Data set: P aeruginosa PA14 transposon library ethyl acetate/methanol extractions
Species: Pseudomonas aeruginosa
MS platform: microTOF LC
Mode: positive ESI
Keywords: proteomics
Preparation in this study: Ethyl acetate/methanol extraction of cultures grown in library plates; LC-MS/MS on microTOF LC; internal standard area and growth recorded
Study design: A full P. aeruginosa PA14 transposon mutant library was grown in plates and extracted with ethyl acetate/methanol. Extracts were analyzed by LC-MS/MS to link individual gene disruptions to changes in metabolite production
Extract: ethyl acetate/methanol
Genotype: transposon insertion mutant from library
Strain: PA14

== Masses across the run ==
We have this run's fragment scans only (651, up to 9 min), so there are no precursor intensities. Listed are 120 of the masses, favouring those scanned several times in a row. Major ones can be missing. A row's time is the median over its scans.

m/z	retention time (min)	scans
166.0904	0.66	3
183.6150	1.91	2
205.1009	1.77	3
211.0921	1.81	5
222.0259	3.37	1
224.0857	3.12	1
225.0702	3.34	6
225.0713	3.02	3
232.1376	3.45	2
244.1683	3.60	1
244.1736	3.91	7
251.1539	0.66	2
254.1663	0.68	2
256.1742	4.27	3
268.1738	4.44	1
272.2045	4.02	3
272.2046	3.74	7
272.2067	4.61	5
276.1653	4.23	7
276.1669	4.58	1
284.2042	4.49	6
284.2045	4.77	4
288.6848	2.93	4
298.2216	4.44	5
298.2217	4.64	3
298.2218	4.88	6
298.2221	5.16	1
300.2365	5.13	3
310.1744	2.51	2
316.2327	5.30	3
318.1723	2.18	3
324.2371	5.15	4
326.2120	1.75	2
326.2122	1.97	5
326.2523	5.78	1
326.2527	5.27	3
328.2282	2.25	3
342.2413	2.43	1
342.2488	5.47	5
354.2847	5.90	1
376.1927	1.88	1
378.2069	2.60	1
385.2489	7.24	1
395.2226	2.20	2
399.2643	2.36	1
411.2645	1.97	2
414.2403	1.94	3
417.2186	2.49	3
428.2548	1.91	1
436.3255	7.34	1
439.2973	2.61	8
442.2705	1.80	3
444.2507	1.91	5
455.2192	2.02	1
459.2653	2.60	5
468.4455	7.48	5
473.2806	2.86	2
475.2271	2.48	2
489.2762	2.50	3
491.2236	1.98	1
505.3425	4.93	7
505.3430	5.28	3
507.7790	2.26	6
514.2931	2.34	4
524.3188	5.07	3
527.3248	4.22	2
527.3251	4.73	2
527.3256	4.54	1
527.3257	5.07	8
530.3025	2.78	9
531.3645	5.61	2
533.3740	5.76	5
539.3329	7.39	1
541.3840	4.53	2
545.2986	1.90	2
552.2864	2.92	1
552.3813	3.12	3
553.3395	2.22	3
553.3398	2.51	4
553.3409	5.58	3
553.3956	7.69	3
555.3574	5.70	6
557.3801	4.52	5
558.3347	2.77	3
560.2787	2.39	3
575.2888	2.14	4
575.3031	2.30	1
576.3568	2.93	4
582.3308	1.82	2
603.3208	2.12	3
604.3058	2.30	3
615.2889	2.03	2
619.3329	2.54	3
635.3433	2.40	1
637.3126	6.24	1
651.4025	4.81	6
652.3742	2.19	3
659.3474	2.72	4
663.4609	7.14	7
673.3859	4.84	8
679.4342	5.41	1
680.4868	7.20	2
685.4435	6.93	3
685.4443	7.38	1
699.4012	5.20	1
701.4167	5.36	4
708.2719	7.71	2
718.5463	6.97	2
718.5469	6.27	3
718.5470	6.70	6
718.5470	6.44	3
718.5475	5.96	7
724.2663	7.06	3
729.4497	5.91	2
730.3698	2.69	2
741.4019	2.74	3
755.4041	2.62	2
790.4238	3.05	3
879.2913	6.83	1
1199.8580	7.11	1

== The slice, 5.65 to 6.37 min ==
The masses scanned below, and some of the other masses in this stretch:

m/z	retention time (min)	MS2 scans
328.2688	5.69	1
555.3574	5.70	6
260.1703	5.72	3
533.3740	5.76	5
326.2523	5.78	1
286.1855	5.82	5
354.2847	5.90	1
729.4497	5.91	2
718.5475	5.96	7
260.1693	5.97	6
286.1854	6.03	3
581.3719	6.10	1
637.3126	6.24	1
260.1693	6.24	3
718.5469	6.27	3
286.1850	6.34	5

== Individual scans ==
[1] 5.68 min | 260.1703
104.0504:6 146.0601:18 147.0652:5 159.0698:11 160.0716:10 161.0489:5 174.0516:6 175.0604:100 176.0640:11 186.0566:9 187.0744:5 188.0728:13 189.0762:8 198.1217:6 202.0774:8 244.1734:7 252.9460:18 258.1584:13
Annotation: Probably not a sample metabolite as such: calcium adduct ion, CaC15H26N+. This scan alone may not settle the call.

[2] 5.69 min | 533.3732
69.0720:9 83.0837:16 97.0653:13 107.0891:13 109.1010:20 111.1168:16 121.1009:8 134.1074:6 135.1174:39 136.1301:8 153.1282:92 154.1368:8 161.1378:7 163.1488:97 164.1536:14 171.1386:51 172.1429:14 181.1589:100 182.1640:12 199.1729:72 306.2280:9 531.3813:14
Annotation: [M+H]+ of C28H52O9; a weak lead is CCCCCCCCCC(CC(=O)OC(CCCCCCC)CC(=O)O)OC1OC(C)C(O)C(O)C1O or something close to it.
Assigned peaks:
- 181.1589 C12H21O+
- 171.1386 C10H19O2+
- 163.1488 C12H19+
- 153.1282 C10H17O+
- 135.1174 C10H15+
- 121.1009 C9H13+
- 111.1168 C8H15+
- 109.1010 C8H13+
- 97.0653 C6H9O+
- 83.0837 C6H11+
Candidates for C28H52O9 [M+H]+, with the chance of each:
- CCCCCCCCCC(CC(=O)OC(CCCCCCC)CC(=O)O)OC1OC(C)C(O)C(O)C1O, p=26%
- CCCCCCCCCC(CC(=O)O)OC(=O)CC(CCCCCCC)OC1OC(C)C(O)C(O)C1O, p=18%
- not listed, p=56%

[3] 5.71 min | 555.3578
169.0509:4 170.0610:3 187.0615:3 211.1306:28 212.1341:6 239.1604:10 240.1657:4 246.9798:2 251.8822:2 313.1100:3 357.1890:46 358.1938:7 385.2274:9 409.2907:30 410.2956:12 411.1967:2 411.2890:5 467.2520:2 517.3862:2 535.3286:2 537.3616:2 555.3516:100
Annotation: Comes out with scan 2, and the two masses fit one molecule, C28H52O9, as [M+H]+ there and [M+Na]+ here. Without that clue: [M+Na]+ of C28H52O9; a weak lead is CCCCCCCCCC(CC(=O)O)OC(=O)CC(CCCCCCC)OC1OC(C)C(O)C(O)C1O or something close to it. Likely class: Fatty Acyls.
Assigned peaks:
- 555.3516 precursor
- 411.1967 C19H32NaO8+
- 409.2907 C22H42NaO5+
- 239.1604 C12H24NaO3+
- 187.0615 C8H11O5+
- 169.0509 C8H9O4+
Candidates for C28H52O9 [M+Na]+, with the chance of each:
- CCCCCCCCCC(CC(=O)O)OC(=O)CC(CCCCCCC)OC1OC(C)C(O)C(O)C1O, p=40%
- CCCCCCCCCC(CC(=O)OC(CCCCCCC)CC(=O)O)OC1OC(C)C(O)C(O)C1O, p=15%
- not listed, p=45%

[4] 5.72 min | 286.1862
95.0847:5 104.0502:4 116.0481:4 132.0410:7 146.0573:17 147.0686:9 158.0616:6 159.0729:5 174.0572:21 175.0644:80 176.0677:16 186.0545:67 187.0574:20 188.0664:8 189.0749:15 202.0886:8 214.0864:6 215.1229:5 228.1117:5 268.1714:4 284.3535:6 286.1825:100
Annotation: Probably not a sample metabolite as such: calcium adduct ion, CaC17H28N+. This scan alone may not settle the call.

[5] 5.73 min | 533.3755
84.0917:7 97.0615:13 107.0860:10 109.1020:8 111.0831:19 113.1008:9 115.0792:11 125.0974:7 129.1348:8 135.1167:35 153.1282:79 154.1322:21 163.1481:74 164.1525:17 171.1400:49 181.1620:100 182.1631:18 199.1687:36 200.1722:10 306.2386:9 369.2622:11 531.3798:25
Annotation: Composition C28H53O9+; not identified further. Some main peaks are unassigned, so the spectrum may be mixed.

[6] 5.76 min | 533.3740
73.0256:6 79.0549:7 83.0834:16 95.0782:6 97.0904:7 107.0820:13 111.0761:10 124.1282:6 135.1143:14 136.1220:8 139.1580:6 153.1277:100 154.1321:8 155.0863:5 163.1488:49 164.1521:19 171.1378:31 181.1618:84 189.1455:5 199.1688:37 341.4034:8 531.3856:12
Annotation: [M+H]+ of C28H52O9; a weak lead is CCCCCCCCCC(CC(=O)OC(CCCCCCC)CC(=O)O)OC1OC(C)C(O)C(O)C1O or something close to it. Likely class: Fatty Acyls.
Assigned peaks:
- 199.1688 C12H23O2+
- 171.1378 C10H19O2+
- 163.1488 C12H19+
- 155.0863 C12H11+
- 153.1277 C10H17O+
- 79.0549 C6H7+
Candidates for C28H52O9 [M+H]+, with the chance of each:
- CCCCCCCCCC(CC(=O)OC(CCCCCCC)CC(=O)O)OC1OC(C)C(O)C(O)C1O, p=26%
- CCCCCCCCCC(CC(=O)O)OC(=O)CC(CCCCCCC)OC1OC(C)C(O)C(O)C1O, p=18%
- not listed, p=56%

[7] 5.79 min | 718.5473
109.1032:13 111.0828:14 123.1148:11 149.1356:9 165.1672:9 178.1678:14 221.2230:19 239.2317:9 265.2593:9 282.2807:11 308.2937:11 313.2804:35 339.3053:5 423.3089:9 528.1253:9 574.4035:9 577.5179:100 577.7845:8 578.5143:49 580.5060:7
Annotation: Ion formula probably C39H77NO8P+. This scan alone may not settle the call.
Assigned peaks:
- 580.5060 C32H71NO5P+
- 578.5143 C36H68NO4+
- 577.5179 C37H69O4+
- 423.3089 C25H43O5+
- 339.3053 C25H39+
- 308.2937 C20H38NO+
- 282.2807 C18H36NO+

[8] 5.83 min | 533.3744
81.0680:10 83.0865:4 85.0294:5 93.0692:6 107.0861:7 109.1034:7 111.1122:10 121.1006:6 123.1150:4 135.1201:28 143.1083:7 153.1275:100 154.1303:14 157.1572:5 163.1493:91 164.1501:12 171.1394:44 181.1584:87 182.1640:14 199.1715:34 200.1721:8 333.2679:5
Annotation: [M+H]+ of C28H52O9; a weak lead is CCCCCCCCCC(CC(=O)OC(CCCCCCC)CC(=O)O)OC1OC(C)C(O)C(O)C1O or something close to it. Likely class: Fatty Acyls.
Assigned peaks:
- 199.1715 C12H23O2+
- 181.1584 C12H21O+
- 171.1394 C10H19O2+
- 163.1493 C12H19+
- 157.1572 C10H21O+
- 153.1275 C10H17O+
- 143.1083 C8H15O2+
- 123.1150 C9H15+
- 121.1006 C9H13+
- 107.0861 C8H11+
- 93.0692 C7H9+
- 85.0294 C4H5O2+
- 83.0865 C6H11+
- 81.0680 C6H9+
Candidates for C28H52O9 [M+H]+, with the chance of each:
- CCCCCCCCCC(CC(=O)OC(CCCCCCC)CC(=O)O)OC1OC(C)C(O)C(O)C1O, p=26%
- CCCCCCCCCC(CC(=O)O)OC(=O)CC(CCCCCCC)OC1OC(C)C(O)C(O)C1O, p=18%
- not listed, p=56%

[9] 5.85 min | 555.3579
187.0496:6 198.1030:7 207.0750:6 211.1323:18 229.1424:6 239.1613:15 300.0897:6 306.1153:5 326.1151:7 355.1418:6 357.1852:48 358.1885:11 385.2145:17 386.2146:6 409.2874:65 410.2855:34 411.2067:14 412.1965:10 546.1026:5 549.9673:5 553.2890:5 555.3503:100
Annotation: Appears at about the same time as scan 2, and the two masses fit one molecule, C28H52O9, as [M+H]+ there and [M+Na]+ here. From this scan alone: [M+Na]+ of C28H52O9; a weak lead is CCCCCCCCCC(CC(=O)O)OC(=O)CC(CCCCCCC)OC1OC(C)C(O)C(O)C1O or something close to it. This scan alone may not settle the call.
Assigned peaks:
- 555.3503 precursor
- 409.2874 C22H42NaO5+
- 357.1852 C16H30NaO7+
Candidates for C28H52O9 [M+Na]+, with the chance of each:
- CCCCCCCCCC(CC(=O)O)OC(=O)CC(CCCCCCC)OC1OC(C)C(O)C(O)C1O, p=34%
- CCCCCCCCCC(CC(=O)OC(CCCCCCC)CC(=O)O)OC1OC(C)C(O)C(O)C1O, p=11%
- not listed, p=55%

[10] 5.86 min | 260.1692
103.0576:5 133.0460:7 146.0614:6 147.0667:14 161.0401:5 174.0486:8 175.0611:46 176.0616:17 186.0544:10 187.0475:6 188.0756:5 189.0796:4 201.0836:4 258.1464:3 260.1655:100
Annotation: Probably not a sample metabolite as such: calcium adduct ion, CaC15H26N+. This scan alone may not settle the call.

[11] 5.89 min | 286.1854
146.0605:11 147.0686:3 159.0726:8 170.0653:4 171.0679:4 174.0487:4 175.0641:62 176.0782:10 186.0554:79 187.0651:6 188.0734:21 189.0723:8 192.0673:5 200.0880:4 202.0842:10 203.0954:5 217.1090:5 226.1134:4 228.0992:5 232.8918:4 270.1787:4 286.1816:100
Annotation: Likely formula C18H23NO2 ([M+H]+, ion C18H24NO2+).
Assigned peaks:
- 286.1816 precursor
- 228.0992 C14H14NO2+ loss of C4H10
- 202.0842 C12H12NO2+ loss of C6H12
- 186.0554 C11H8NO2+
- 146.0605 C9H8NO+
Candidates for C18H23NO2 [M+H]+, with the chance of each:
- 1-hydroxy-2-(non-1-en-1-yl)quinolin-4-one, CCCCCCCC=Cc1cc(=O)c2ccccc2n1O, p=17%
- not listed, p=83%

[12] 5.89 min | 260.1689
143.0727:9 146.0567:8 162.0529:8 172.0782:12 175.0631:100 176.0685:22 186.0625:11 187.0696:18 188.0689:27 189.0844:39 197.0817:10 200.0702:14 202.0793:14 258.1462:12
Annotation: Likely formula C16H21NO2 ([M+H]+, ion C16H22NO2+).

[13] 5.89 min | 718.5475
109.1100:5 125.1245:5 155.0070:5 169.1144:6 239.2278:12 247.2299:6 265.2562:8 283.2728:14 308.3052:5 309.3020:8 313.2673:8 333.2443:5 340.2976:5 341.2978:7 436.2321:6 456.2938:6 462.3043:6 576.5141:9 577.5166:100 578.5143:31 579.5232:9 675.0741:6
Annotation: Ion formula probably C39H77NO8P+. This scan alone may not settle the call.
Assigned peaks:
- 578.5143 C36H68NO4+
- 577.5166 C37H69O4+
- 340.2976 C24H38N+
- 333.2443 C21H33O3+

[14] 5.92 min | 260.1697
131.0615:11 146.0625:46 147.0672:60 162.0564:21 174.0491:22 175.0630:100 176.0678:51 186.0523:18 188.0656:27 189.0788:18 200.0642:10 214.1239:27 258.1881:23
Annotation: Probably not a sample metabolite as such: calcium adduct ion, CaC15H26N+. This scan alone may not settle the call.

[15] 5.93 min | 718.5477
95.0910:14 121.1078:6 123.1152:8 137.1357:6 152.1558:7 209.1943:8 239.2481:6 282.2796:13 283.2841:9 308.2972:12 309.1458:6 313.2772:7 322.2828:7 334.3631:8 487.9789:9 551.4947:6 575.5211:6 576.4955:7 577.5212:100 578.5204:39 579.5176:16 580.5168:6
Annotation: Tentatively the lipid PE 34:1 (C39H76NO8P, [M+H]+). This scan alone may not settle the call.
Assigned peaks:
- 579.5176 C33H72O5P+
- 577.5212 C37H69O4+
- 308.2972 C20H38NO+
- 282.2796 C18H36NO+
- 123.1152 C9H15+

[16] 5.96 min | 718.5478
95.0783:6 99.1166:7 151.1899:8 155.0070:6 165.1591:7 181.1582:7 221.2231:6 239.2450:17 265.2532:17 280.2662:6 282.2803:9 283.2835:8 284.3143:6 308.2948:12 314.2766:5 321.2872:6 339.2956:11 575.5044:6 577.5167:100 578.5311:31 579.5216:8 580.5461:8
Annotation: Tentatively the lipid PE 34:1 (C39H76NO8P, [M+H]+). This scan alone may not settle the call.
Assigned peaks:
- 578.5311 C33H73NO4P+
- 577.5167 C37H69O4+
- 575.5044 C37H67O4+
- 308.2948 C20H38NO+
- 282.2803 C18H36NO+
- 280.2662 C18H34NO+
- 265.2532 C18H33O+
- 181.1582 C12H21O+
- 99.1166 C7H15+

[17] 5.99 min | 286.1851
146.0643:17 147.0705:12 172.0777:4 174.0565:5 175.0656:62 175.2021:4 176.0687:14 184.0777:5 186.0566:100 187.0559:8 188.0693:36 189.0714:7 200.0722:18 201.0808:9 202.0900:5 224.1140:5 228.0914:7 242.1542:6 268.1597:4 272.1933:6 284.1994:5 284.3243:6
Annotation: Probably not a sample metabolite as such: calcium adduct ion, CaC15H29NNa+.

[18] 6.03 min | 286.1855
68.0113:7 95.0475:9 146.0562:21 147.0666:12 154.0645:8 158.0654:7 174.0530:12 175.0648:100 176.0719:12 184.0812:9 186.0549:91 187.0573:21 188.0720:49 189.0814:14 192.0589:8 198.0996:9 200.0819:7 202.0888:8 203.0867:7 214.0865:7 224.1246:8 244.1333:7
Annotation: Probably not a sample metabolite as such: calcium adduct ion, CaC15H29NNa+.

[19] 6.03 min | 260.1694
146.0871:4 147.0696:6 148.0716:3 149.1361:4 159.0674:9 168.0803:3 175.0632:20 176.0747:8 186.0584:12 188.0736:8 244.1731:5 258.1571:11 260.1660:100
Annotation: Probably not a sample metabolite as such: calcium adduct ion, CaC15H26N+. This scan alone may not settle the call.

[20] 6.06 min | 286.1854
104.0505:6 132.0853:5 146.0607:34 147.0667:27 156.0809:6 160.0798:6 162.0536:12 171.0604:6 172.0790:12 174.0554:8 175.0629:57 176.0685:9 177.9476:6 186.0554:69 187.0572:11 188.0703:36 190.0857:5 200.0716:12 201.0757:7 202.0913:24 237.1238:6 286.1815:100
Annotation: Probably not a sample metabolite as such: calcium adduct ion, CaC15H29NNa+.

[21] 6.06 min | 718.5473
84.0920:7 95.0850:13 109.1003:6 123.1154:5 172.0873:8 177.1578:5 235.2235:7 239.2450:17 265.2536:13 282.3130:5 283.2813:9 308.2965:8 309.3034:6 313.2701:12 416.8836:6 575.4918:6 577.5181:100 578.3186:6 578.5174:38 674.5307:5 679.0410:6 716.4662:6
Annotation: Ion formula probably C39H77NO8P+. This scan alone may not settle the call.
Assigned peaks:
- 578.5174 C36H68NO4+
- 577.5181 C37H69O4+
- 313.2701 C19H37O3+
- 308.2965 C20H38NO+
- 282.3130 C19H40N+
- 265.2536 C18H33O+
- 123.1154 C9H15+
- 109.1003 C8H13+
- 95.0850 C7H11+

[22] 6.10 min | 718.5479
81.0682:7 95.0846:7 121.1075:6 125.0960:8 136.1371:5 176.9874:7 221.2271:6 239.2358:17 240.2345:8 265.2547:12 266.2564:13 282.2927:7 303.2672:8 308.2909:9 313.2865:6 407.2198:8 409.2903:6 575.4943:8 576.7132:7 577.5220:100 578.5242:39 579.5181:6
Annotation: Tentatively the lipid PE 34:1 (C39H76NO8P, [M+H]+). This scan alone may not settle the call.
Assigned peaks:
- 577.5220 C37H69O4+
- 409.2903 C24H41O5+
- 407.2198 C19H36O7P+
- 313.2865 C23H37+
- 303.2672 C21H35O+
- 265.2547 C18H33O+
- 240.2345 C15H30NO+
- 239.2358 C16H31O+
- 221.2271 C16H29+
- 125.0960 C8H13O+
- 95.0846 C7H11+
- 81.0682 C6H9+

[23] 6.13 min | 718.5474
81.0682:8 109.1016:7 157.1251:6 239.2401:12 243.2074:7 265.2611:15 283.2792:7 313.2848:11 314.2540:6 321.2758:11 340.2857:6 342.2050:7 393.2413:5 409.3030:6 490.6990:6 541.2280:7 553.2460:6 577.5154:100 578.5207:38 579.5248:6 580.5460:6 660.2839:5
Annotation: Ion formula probably C39H77NO8P+. This scan alone may not settle the call.
Assigned peaks:
- 577.5154 C37H69O4+
- 340.2857 C20H38NO3+
- 321.2758 C21H37O2+
- 109.1016 C8H13+
- 81.0682 C6H9+

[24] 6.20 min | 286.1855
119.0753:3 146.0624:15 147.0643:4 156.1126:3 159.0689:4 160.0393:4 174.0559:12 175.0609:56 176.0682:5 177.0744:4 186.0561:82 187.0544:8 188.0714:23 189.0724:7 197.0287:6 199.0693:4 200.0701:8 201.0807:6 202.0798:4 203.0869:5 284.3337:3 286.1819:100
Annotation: Probably not a sample metabolite as such: calcium adduct ion, CaC15H29NNa+.

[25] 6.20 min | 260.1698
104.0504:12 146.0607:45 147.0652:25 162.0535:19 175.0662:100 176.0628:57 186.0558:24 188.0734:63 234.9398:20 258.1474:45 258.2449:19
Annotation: Probably not a sample metabolite as such: calcium adduct ion, CaC15H26N+. This scan alone may not settle the call.

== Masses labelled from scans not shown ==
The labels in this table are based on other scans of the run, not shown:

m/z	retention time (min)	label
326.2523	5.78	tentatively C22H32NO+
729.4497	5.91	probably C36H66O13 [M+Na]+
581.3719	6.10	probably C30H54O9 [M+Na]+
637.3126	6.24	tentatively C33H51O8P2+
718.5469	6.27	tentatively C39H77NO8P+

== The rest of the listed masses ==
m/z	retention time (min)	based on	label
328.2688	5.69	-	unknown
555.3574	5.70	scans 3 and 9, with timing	tentatively CCCCCCCCCC(CC(=O)O)OC(=O)CC(CCCCCCC)OC1OC(C)C(O)C(O)C1O or an isomer, C28H52O9 [M+Na]+, though it may just be [M+Na]+ of the molecule that gives 533.3740 (C28H52O9)
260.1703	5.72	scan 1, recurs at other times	probably a calcium adduct ion (perhaps background, or a peak's tail)
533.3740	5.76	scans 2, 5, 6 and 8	tentatively CCCCCCCCCC(CC(=O)OC(CCCCCCC)CC(=O)O)OC1OC(C)C(O)C(O)C1O or an isomer, C28H52O9 [M+H]+
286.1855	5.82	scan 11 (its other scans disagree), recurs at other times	probably C18H23NO2 [M+H]+ (perhaps background, or a peak's tail)
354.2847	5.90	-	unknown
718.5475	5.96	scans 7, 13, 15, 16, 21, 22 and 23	tentatively PE 34:1, C39H76NO8P [M+H]+
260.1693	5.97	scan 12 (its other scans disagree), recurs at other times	probably C16H21NO2 [M+H]+ (perhaps background, or a peak's tail)
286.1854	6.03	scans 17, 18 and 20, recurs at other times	probably a calcium adduct ion (perhaps background, or a peak's tail)
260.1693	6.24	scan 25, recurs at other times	probably a calcium adduct ion (perhaps background, or a peak's tail)
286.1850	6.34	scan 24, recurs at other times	probably a calcium adduct ion (perhaps background, or a peak's tail)